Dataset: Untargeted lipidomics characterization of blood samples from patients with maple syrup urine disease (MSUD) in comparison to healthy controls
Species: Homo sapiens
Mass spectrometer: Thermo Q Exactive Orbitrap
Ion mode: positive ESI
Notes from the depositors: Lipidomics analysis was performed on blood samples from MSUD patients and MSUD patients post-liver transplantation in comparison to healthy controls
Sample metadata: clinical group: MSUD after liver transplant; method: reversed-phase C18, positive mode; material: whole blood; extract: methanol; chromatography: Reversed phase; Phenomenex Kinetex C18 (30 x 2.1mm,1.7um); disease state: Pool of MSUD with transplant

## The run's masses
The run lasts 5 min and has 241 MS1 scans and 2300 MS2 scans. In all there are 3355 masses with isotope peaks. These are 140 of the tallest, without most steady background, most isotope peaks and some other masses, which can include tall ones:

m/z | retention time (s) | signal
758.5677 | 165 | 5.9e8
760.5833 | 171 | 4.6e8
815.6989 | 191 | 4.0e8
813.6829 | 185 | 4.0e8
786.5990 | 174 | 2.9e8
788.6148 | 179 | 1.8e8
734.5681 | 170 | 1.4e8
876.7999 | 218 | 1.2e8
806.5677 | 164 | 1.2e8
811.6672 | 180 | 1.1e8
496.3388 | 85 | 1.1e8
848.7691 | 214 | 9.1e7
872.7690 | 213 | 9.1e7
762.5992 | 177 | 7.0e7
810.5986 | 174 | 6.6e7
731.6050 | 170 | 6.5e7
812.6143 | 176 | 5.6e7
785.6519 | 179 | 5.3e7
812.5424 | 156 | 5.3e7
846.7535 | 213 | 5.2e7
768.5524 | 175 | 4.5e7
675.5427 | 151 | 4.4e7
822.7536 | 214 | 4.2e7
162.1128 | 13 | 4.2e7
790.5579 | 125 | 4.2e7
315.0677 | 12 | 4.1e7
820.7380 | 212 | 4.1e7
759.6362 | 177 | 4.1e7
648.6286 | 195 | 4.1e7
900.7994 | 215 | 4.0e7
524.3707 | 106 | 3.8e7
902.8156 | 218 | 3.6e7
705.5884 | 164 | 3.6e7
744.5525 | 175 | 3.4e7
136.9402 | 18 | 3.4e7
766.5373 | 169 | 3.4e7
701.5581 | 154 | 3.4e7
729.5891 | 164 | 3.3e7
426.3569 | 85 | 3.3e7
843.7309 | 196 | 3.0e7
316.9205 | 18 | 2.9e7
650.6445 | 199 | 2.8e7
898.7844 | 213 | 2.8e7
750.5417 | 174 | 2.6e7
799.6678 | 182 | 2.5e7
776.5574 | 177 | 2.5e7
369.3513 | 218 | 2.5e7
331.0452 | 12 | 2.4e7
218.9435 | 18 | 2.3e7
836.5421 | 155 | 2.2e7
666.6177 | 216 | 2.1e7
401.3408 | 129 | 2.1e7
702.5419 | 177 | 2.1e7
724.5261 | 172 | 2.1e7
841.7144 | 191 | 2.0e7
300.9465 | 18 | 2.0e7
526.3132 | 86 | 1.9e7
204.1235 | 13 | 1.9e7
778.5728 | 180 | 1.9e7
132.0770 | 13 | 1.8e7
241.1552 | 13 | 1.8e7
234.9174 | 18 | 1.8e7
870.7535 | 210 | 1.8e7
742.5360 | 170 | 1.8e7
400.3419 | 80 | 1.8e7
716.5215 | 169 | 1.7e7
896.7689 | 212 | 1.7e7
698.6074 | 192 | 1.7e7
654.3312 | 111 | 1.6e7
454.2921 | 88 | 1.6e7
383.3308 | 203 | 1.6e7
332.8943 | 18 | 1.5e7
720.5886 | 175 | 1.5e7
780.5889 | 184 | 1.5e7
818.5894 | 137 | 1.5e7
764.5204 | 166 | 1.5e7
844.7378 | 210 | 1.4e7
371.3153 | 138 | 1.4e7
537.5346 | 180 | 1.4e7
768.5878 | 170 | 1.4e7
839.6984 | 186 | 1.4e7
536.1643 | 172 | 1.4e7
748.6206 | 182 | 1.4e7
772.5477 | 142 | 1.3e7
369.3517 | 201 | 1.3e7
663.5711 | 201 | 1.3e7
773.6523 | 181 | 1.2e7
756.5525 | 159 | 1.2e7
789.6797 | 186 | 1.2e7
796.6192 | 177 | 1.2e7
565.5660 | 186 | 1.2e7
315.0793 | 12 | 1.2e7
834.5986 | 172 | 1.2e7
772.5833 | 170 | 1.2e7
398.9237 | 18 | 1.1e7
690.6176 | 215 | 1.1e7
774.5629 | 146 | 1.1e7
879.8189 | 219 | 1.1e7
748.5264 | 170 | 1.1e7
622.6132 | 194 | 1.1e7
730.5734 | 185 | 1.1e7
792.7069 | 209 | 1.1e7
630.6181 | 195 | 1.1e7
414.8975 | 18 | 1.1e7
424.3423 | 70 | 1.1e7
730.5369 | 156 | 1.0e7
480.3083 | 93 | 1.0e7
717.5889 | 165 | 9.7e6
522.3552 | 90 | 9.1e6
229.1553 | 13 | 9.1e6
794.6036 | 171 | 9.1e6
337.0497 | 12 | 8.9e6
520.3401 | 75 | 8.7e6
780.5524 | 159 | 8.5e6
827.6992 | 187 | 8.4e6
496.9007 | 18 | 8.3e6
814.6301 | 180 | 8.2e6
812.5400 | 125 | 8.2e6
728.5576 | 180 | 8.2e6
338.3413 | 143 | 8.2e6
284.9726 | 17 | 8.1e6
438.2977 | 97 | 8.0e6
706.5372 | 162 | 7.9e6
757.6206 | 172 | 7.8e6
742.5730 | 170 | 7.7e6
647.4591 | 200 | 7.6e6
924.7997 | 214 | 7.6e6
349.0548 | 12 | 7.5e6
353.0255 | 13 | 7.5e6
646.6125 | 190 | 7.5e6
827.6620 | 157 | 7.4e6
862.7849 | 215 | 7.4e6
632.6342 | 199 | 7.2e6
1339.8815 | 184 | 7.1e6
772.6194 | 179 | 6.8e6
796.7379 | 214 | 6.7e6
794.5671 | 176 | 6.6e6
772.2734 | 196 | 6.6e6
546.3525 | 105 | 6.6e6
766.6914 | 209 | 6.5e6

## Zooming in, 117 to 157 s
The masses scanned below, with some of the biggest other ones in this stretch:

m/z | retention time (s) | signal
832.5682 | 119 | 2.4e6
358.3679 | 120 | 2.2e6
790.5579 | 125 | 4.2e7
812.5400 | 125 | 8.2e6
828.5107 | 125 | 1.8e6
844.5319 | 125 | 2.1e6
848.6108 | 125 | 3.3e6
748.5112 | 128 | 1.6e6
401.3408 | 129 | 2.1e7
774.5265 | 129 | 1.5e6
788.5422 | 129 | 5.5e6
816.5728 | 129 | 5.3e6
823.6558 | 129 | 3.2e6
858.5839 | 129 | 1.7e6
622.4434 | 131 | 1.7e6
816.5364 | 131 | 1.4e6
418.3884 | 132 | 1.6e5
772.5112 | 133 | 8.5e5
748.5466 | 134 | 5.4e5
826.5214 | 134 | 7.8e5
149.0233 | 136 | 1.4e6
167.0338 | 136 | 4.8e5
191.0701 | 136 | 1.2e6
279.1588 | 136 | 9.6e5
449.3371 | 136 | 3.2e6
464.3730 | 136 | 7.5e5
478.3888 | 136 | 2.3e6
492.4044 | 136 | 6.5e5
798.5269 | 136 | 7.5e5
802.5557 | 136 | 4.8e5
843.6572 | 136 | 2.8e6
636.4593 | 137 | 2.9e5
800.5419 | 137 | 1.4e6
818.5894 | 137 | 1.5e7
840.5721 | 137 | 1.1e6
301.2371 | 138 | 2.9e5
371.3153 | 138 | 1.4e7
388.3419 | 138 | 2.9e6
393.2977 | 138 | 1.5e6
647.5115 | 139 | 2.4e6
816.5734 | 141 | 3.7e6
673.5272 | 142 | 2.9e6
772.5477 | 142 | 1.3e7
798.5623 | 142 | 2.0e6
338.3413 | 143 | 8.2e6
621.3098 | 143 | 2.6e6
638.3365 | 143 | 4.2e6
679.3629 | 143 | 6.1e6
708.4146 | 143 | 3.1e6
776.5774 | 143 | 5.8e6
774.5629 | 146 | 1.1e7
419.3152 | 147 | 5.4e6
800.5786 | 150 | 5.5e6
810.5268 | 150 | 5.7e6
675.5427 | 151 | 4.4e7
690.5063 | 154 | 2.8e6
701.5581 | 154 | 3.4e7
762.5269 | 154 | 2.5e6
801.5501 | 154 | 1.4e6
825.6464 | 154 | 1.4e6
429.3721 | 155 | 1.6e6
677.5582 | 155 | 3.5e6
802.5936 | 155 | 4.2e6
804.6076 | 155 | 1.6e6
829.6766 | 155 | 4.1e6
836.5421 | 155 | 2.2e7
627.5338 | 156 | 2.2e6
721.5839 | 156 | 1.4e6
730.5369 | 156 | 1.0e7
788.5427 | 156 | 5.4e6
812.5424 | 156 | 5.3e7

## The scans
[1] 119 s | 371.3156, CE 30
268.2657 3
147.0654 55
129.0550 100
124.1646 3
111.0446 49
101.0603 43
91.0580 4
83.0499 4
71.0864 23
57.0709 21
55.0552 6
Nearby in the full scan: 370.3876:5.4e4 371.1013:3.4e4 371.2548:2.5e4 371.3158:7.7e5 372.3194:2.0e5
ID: [M+H]+, C22H42O4, CCCCC(CC)COC(=O)CCCCC(=O)OCC(CC)CCCC, Di(2-ethylhexyl) adipate [level 2].
Annotated peaks:
- 55.0552 C4H7+
- 57.0709 C4H9+ (piece *CCCC)
- 71.0864 C5H11+
- 83.0499 C5H7O+
- 101.0603 C5H9O2+
- 111.0446 C6H7O2+
- 129.0550 C6H9O3+
- 147.0654 C6H11O4+

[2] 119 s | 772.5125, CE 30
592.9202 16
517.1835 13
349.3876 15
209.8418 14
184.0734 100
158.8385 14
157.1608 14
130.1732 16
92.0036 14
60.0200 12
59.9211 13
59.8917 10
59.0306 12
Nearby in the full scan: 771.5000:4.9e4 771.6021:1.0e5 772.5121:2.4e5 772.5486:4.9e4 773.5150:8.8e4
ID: Probably PS 35:3, C41H74NO10P, as [M+H]+. Some main peaks are unassigned, so the spectrum may be mixed.

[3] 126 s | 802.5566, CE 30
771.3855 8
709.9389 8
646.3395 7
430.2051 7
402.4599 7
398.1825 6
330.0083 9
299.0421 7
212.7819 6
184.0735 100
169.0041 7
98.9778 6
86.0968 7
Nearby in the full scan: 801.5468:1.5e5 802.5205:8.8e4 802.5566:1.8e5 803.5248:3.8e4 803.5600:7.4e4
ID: Tentative composition C43H81NO10P+.
Annotated peaks:
- 86.0968 C5H12N+
- 184.0735 C5H15NO4P+

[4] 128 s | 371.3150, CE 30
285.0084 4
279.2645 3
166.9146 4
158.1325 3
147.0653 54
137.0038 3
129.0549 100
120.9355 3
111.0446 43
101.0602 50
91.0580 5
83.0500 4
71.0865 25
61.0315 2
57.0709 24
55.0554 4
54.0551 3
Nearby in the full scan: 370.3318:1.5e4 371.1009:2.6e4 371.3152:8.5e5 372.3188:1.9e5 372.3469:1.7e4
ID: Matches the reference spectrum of Di(2-ethylhexyl) adipate. Formula C22H42O4, ion [M+H]+, structure CCCCC(CC)COC(=O)CCCCC(=O)OCC(CC)CCCC.
Annotated peaks:
- 55.0554 C4H7+
- 57.0709 C4H9+ (piece *CCCC)
- 71.0865 C5H11+
- 83.0500 C5H7O+
- 101.0602 C5H9O2+
- 111.0446 C6H7O2+
- 129.0549 C6H9O3+
- 147.0653 C6H11O4+

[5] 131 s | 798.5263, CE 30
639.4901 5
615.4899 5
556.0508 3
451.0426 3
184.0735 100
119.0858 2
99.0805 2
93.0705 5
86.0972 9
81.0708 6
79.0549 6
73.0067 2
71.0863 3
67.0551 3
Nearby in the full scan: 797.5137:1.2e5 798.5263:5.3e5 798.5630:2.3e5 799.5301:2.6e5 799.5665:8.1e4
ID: Tentatively the lipid PS 37:4 (C43H76NO10P, [M+H]+).
Annotated peaks:
- 79.0549 C6H7+
- 81.0708 C6H9+
- 86.0972 C5H12N+
- 93.0705 C7H9+
- 184.0735 C5H15NO4P+

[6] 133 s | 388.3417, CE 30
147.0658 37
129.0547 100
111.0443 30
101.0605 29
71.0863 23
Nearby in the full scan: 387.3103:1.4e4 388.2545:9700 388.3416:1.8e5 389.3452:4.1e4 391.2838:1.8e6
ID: This mass peaks at the same time as that of scan 1, and the two masses fit one molecule, C22H42O4, as [M+H]+ there and [M+NH4]+ here. That would make the ion C22H46NO4+.
Annotated peaks:
- 71.0863 C5H11+
- 101.0605 C5H9O2+
- 111.0443 C6H7O2+
- 129.0547 C6H9O3+
- 147.0658 C6H11O4+

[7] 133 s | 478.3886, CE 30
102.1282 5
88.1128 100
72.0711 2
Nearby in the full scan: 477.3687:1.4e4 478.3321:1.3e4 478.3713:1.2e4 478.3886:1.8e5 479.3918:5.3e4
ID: Ion formula C29H52NO4+; adduct and structure open.
Annotated peaks:
- 88.1128 C5H14N+
- 102.1282 C6H16N+

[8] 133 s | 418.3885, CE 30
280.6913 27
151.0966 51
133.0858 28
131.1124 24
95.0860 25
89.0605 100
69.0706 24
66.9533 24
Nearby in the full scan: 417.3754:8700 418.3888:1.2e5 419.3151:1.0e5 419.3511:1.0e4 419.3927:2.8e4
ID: Tentatively the lipid MG 21:0 (C24H48O4, [M+NH4]+).
Annotated peaks:
- 69.0706 C5H9+
- 95.0860 C7H11+
- 151.0966 C6H15O4+

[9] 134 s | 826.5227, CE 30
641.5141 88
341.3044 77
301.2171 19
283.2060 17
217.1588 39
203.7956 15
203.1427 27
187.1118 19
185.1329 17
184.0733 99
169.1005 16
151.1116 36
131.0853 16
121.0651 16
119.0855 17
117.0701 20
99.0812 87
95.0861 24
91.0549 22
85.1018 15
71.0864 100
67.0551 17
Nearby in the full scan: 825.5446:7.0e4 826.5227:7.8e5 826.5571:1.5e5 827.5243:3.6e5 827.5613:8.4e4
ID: Probably PS 38:5;O, C44H76NO11P, as [M+H]+.
Annotated peaks:
- 67.0551 C5H7+
- 71.0864 C5H11+
- 85.1018 C6H13+
- 91.0549 C7H7+
- 95.0861 C7H11+
- 99.0812 C6H11O+
- 117.0701 C9H9+
- 119.0855 C9H11+
- 121.0651 C8H9O+
- 131.0853 C10H11+
- 151.1116 C10H15O+
- 169.1005 C6H18O3P+
- 184.0733 C5H15NO4P+
- 185.1329 C14H17+
- 187.1118 C13H15O+
- 217.1588 C15H21O+
- 301.2171 C20H29O2+

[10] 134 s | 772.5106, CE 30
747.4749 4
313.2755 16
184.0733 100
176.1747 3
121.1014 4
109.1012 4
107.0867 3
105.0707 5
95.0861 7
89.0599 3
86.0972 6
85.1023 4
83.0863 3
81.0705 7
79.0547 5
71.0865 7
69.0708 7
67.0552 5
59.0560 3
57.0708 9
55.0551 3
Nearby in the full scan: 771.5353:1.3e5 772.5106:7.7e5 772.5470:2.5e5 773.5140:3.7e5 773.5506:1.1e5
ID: Tentatively the lipid PE 36:4;O2 (C41H74NO10P, [M+H]+).
Annotated peaks:
- 57.0708 C4H9+
- 67.0552 C5H7+
- 69.0708 C5H9+
- 71.0865 C5H11+
- 79.0547 C6H7+
- 81.0705 C6H9+
- 86.0972 C5H12N+
- 95.0861 C7H11+
- 105.0707 C8H9+
- 109.1012 C8H13+
- 184.0733 C5H15NO4P+
- 313.2755 C19H37O3+

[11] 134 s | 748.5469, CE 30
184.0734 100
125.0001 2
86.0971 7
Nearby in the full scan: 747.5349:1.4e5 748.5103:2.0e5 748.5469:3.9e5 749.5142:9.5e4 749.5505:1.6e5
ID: Probably PC 32:1;O, C40H78NO9P, as [M+H]+.
Annotated peaks:
- 86.0971 C5H12N+
- 184.0734 C5H15NO4P+

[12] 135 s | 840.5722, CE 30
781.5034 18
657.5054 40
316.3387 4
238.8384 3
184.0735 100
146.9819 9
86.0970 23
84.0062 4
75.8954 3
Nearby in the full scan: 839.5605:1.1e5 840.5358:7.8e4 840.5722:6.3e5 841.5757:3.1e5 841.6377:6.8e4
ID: Tentative composition C44H84NNaO10P+. This ion alone may not settle the call.
Annotated peaks:
- 86.0970 C5H12N+
- 146.9819 C2H5NaO4P+
- 657.5054 C41H70O4P+
- 781.5034 C41H75NaO10P+

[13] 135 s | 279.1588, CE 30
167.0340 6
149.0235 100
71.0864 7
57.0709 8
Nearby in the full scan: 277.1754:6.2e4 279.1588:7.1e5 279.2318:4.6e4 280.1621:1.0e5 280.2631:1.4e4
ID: [M+H]+ of C16H22O4; a weak lead is MEHP, CCCCC(CC)COC(=O)c1ccccc1C(=O)O or something close to it.
Possible structures for C16H22O4 [M+H]+ (probability):
- MEHP, CCCCC(CC)COC(=O)c1ccccc1C(=O)O: 50%
- Octyl hydrogen phthalate, CCCCCCCCOC(=O)c1ccccc1C(=O)O: 4%
- something else: 46%
Annotated peaks:
- 57.0709 C4H9+
- 71.0864 C5H11+
- 149.0235 C8H5O3+
- 167.0340 C8H7O4+

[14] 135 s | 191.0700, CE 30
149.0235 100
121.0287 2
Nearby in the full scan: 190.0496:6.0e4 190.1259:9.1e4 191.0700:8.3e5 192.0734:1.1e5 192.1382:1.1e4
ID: Ion formula C11H11O3+; adduct and structure open.
Possible structures for C11H12O4 [M+H-H2O]+ (probability):
- 2-propoxycarbonylbenzoic acid, CCCOC(=O)c1ccccc1C(=O)O: 40%
- something else: 60%
Annotated peaks:
- 149.0235 C8H5O3+

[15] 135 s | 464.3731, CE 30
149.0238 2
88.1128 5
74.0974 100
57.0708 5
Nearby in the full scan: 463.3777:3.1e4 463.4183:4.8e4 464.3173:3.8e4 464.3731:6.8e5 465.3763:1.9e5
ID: Tentative composition C28H50NO4+.
Annotated peaks:
- 57.0708 C4H9+
- 74.0974 C4H12N+
- 88.1128 C5H14N+

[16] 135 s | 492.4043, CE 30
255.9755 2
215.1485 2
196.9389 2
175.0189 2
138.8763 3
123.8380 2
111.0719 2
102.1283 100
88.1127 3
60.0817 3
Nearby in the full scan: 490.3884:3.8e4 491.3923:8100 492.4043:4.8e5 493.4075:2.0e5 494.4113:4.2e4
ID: Tentative composition C30H54NO4+. This scan alone may not settle the call.
Annotated peaks:
- 102.1283 C6H16N+

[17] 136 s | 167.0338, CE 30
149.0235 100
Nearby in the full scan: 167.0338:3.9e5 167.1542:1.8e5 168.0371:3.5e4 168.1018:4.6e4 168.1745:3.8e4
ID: Ion formula C8H7O4+; adduct and structure open. May be an in-source fragment.
Annotated peaks:
- 149.0235 C8H5O3+

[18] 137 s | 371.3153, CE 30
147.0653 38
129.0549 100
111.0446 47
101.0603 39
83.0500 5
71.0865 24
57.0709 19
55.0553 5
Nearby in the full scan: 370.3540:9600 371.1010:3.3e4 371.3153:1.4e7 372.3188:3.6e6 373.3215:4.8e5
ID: Di(2-ethylhexyl) adipate, C22H42O4, [M+H]+, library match (level 2). SMILES CCCCC(CC)COC(=O)CCCCC(=O)OCC(CC)CCCC.
Annotated peaks:
- 55.0553 C4H7+
- 57.0709 C4H9+ (piece *CCCC)
- 71.0865 C5H11+
- 83.0500 C5H7O+
- 101.0603 C5H9O2+
- 111.0446 C6H7O2+
- 129.0549 C6H9O3+
- 147.0653 C6H11O4+

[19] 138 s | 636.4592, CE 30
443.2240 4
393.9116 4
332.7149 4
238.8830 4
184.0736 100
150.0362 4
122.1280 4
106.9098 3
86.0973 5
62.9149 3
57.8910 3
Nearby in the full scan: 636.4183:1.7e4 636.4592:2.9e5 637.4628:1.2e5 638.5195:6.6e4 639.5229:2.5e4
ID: PC 25:0, C33H66NO8P, [M+H]+; phosphatidylcholine by its class-specific fragments.
Annotated peaks:
- 86.0973 C5H12N+
- 184.0736 C5H15NO4P+

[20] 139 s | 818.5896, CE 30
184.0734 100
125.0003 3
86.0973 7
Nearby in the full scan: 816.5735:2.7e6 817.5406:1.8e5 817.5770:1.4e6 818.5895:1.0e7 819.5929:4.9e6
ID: Tentatively the lipid PC 36:2;O2 (C44H84NO10P, [M+H]+).
Annotated peaks:
- 86.0973 C5H12N+
- 184.0734 C5H15NO4P+

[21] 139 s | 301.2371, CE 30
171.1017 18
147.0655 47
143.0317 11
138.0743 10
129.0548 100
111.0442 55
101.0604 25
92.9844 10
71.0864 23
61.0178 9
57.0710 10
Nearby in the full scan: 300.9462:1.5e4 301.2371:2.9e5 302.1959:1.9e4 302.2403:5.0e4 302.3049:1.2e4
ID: Ion C17H33O4+, likely [M+H]+ of C17H32O4; structure open. Class: Fatty Acyls.
Possible structures for C17H32O4 [M+H]+ (probability):
- 6-O-octan-2-yl 1-O-propyl hexanedioate, CCCCCCC(C)OC(=O)CCCCC(=O)OCCC: 9%
- 6-O-(2-ethylhexyl) 1-O-propyl hexanedioate, CCCCC(CC)COC(=O)CCCCC(=O)OCCC: 8%
- 6-O-octyl 1-O-propyl hexanedioate, CCCCCCCCOC(=O)CCCCC(=O)OCCC: 5%
- something else: 78%
Annotated peaks:
- 57.0710 C4H9+
- 71.0864 C5H11+
- 101.0604 C5H9O2+
- 111.0442 C6H7O2+
- 129.0548 C6H9O3+
- 147.0655 C6H11O4+
- 171.1017 C9H15O3+

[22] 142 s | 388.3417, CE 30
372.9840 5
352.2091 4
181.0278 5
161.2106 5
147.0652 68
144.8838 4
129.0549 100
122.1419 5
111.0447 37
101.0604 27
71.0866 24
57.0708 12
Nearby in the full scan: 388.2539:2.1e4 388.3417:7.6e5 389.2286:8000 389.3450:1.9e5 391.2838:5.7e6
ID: This mass peaks at the same time as that of scan 1, and the two masses fit one molecule, C22H42O4, as [M+H]+ there and [M+NH4]+ here. The ion is then C22H46NO4+.
Annotated peaks:
- 57.0708 C4H9+
- 71.0866 C5H11+
- 101.0604 C5H9O2+
- 111.0447 C6H7O2+
- 129.0549 C6H9O3+
- 147.0652 C6H11O4+

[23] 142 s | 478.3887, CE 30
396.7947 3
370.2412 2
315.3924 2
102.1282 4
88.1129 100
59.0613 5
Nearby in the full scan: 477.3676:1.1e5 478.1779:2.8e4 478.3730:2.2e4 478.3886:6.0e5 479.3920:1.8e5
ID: Ion formula C29H52NO4+; adduct and structure open.
Annotated peaks:
- 88.1129 C5H14N+

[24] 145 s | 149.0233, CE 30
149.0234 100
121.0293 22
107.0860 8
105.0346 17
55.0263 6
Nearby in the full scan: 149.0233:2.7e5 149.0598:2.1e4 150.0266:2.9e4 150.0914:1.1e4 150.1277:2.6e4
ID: Appears at about the same time as scan 13, which has this ion among its fragments, so it may be a piece broken off in the ion source. From this scan alone: Ion formula C8H5O3+; adduct and structure open.
Annotated peaks:
- 105.0346 C7H5O+
- 121.0293 C7H5O2+
- 149.0234 C8H5O3+ precursor

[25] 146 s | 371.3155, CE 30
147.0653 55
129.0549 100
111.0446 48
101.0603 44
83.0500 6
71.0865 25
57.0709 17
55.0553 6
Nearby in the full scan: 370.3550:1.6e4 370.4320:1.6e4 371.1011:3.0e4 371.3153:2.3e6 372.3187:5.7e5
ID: Level 2: Di(2-ethylhexyl) adipate | C22H42O4 | [M+H]+ | CCCCC(CC)COC(=O)CCCCC(=O)OCC(CC)CCCC.
Annotated peaks:
- 55.0553 C4H7+
- 57.0709 C4H9+ (piece *CCCC)
- 71.0865 C5H11+
- 83.0500 C5H7O+
- 101.0603 C5H9O2+
- 111.0446 C6H7O2+
- 129.0549 C6H9O3+
- 147.0653 C6H11O4+

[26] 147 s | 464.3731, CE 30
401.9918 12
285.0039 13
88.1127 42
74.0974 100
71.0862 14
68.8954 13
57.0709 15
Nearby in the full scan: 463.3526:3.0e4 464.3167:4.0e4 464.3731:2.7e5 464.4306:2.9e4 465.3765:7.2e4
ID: Ion formula C28H50NO4+; adduct and structure open.
Annotated peaks:
- 57.0709 C4H9+
- 71.0862 C5H11+
- 74.0974 C4H12N+
- 88.1127 C5H14N+

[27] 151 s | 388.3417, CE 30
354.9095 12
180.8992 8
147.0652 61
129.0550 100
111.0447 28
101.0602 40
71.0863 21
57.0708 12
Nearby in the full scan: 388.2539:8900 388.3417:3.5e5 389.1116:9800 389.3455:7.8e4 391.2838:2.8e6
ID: This mass peaks at the same time as that of scan 1, and together they fit one molecule, C22H42O4, as [M+H]+ there and [M+NH4]+ here. So this ion is probably C22H46NO4+.
Annotated peaks:
- 57.0708 C4H9+
- 71.0863 C5H11+
- 101.0602 C5H9O2+
- 111.0447 C6H7O2+
- 129.0550 C6H9O3+
- 147.0652 C6H11O4+

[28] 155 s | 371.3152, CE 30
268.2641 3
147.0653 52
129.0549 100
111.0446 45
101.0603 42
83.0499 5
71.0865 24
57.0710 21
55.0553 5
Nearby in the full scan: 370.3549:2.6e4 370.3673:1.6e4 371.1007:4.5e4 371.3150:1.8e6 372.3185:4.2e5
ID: Neutral formula C22H42O4 ([M+H]+); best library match Di(2-ethylhexyl) adipate, SMILES CCCCC(CC)COC(=O)CCCCC(=O)OCC(CC)CCCC.
Annotated peaks:
- 55.0553 C4H7+
- 57.0710 C4H9+ (piece *CCCC)
- 71.0865 C5H11+
- 83.0499 C5H7O+
- 101.0603 C5H9O2+
- 111.0446 C6H7O2+
- 129.0549 C6H9O3+
- 147.0653 C6H11O4+

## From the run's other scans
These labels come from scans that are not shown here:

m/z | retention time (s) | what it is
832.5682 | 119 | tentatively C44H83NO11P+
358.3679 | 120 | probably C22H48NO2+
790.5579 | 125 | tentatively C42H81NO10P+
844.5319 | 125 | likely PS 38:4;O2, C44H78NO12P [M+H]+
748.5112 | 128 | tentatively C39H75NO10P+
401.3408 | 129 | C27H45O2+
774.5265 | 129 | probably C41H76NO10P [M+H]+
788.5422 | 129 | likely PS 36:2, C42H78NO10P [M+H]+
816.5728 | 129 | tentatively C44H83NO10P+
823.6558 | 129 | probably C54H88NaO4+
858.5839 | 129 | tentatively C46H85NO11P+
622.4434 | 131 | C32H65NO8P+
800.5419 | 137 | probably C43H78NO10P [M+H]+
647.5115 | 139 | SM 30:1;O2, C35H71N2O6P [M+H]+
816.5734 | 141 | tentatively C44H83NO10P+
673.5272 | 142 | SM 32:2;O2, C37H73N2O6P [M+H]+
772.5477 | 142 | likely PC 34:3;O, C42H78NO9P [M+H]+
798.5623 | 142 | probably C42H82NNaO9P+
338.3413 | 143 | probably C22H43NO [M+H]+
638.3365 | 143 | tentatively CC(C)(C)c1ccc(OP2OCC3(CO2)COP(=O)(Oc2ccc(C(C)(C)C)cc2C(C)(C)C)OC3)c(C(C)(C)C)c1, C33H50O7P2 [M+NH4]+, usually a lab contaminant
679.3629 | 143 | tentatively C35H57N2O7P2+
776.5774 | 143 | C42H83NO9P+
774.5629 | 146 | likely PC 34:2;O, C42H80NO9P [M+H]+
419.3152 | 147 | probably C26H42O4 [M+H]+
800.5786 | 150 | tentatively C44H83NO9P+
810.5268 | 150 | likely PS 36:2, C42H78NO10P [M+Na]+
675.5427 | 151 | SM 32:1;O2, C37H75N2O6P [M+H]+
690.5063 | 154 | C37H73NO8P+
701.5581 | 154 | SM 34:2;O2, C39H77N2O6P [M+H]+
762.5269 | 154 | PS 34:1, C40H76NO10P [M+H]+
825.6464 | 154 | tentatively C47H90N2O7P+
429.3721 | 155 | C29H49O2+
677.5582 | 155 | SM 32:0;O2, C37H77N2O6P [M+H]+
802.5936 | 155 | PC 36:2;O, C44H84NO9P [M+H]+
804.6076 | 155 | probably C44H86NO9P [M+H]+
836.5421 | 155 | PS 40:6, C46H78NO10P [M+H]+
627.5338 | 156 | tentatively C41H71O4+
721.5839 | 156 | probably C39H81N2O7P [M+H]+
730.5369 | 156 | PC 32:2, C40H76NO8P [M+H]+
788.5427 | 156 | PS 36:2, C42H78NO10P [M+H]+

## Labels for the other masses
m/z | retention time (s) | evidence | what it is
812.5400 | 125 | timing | probably [M+Na]+ of the molecule that gives 790.5579 (tentatively C42H80NO10P)
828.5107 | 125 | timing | probably [M+K]+ of the molecule that gives 790.5579 (tentatively C42H80NO10P)
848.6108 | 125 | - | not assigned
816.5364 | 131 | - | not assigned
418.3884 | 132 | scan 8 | tentatively MG 21:0, C24H48O4 [M+NH4]+
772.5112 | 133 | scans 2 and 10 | likely PS 35:3, C41H74NO10P [M+H]+ (the spectrum may be mixed)
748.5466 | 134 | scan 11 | likely PC 32:1;O, C40H78NO9P [M+H]+
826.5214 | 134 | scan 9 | likely PS 38:5;O, C44H76NO11P [M+H]+
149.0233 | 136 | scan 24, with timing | C8H5O3+, probably an in-source fragment of the molecule that gives 279.1588 (tentatively MEHP or an isomer), usually a lab contaminant
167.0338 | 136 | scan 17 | C8H7O4+
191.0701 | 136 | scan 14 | C11H11O3+
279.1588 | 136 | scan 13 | tentatively MEHP or an isomer, C16H22O4 [M+H]+, usually a lab contaminant
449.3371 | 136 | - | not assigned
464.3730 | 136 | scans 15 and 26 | tentatively C28H50NO4+
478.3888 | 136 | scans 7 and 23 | C29H52NO4+
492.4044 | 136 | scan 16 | tentatively C30H54NO4+
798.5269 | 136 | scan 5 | tentatively PS 37:4, C43H76NO10P [M+H]+
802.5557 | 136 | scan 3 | tentatively C43H81NO10P+
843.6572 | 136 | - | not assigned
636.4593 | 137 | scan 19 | PC 25:0, C33H66NO8P [M+H]+
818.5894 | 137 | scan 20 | tentatively PC 36:2;O2, C44H84NO10P [M+H]+
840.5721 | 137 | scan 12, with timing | probably [M+Na]+ of the molecule that gives 818.5894 (tentatively PC 36:2;O2)
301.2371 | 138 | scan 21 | probably C17H32O4 [M+H]+
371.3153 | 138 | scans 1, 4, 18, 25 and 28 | putatively Di(2-ethylhexyl) adipate, C22H42O4 [M+H]+, usually a lab contaminant
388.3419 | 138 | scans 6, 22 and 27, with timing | probably [M+NH4]+ of the molecule that gives 371.3153 (putatively Di(2-ethylhexyl) adipate), usually a lab contaminant
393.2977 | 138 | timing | probably [M+Na]+ of the molecule that gives 371.3153 (putatively Di(2-ethylhexyl) adipate), usually a lab contaminant
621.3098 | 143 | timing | probably [M+H]+ of the molecule that gives 638.3365 (C33H50O7P2), usually a lab contaminant
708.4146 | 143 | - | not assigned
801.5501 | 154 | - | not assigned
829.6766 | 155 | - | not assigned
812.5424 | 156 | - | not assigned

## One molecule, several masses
- At 125 s, 3 masses probably come from one molecule, C42H80NO10P: 790.5579 [M+H]+, 812.5400 [M+Na]+ and 828.5107 [M+K]+.
- At 136 s, 2 masses probably come from one molecule, tentatively MEHP or an isomer (C16H22O4), usually a lab contaminant: 279.1588 [M+H]+ and 149.0233 fragment.
- At 137 s, 2 masses probably come from one molecule, tentatively PC 36:2;O2 (C44H84NO10P): 818.5894 [M+H]+ and 840.5721 [M+Na]+.
- At 138 s, 3 masses probably come from one molecule, putatively Di(2-ethylhexyl) adipate (C22H42O4), usually a lab contaminant: 371.3153 [M+H]+, 393.2977 [M+Na]+ and 388.3419 [M+NH4]+.
- At 143 s, 2 masses probably come from one molecule, tentatively CC(C)(C)c1ccc(OP2OCC3(CO2)COP(=O)(Oc2ccc(C(C)(C)C)cc2C(C)(C)C)OC3)c(C(C)(C)C)c1 (C33H50O7P2), usually a lab contaminant: 638.3365 [M+NH4]+ and 621.3098 [M+H]+.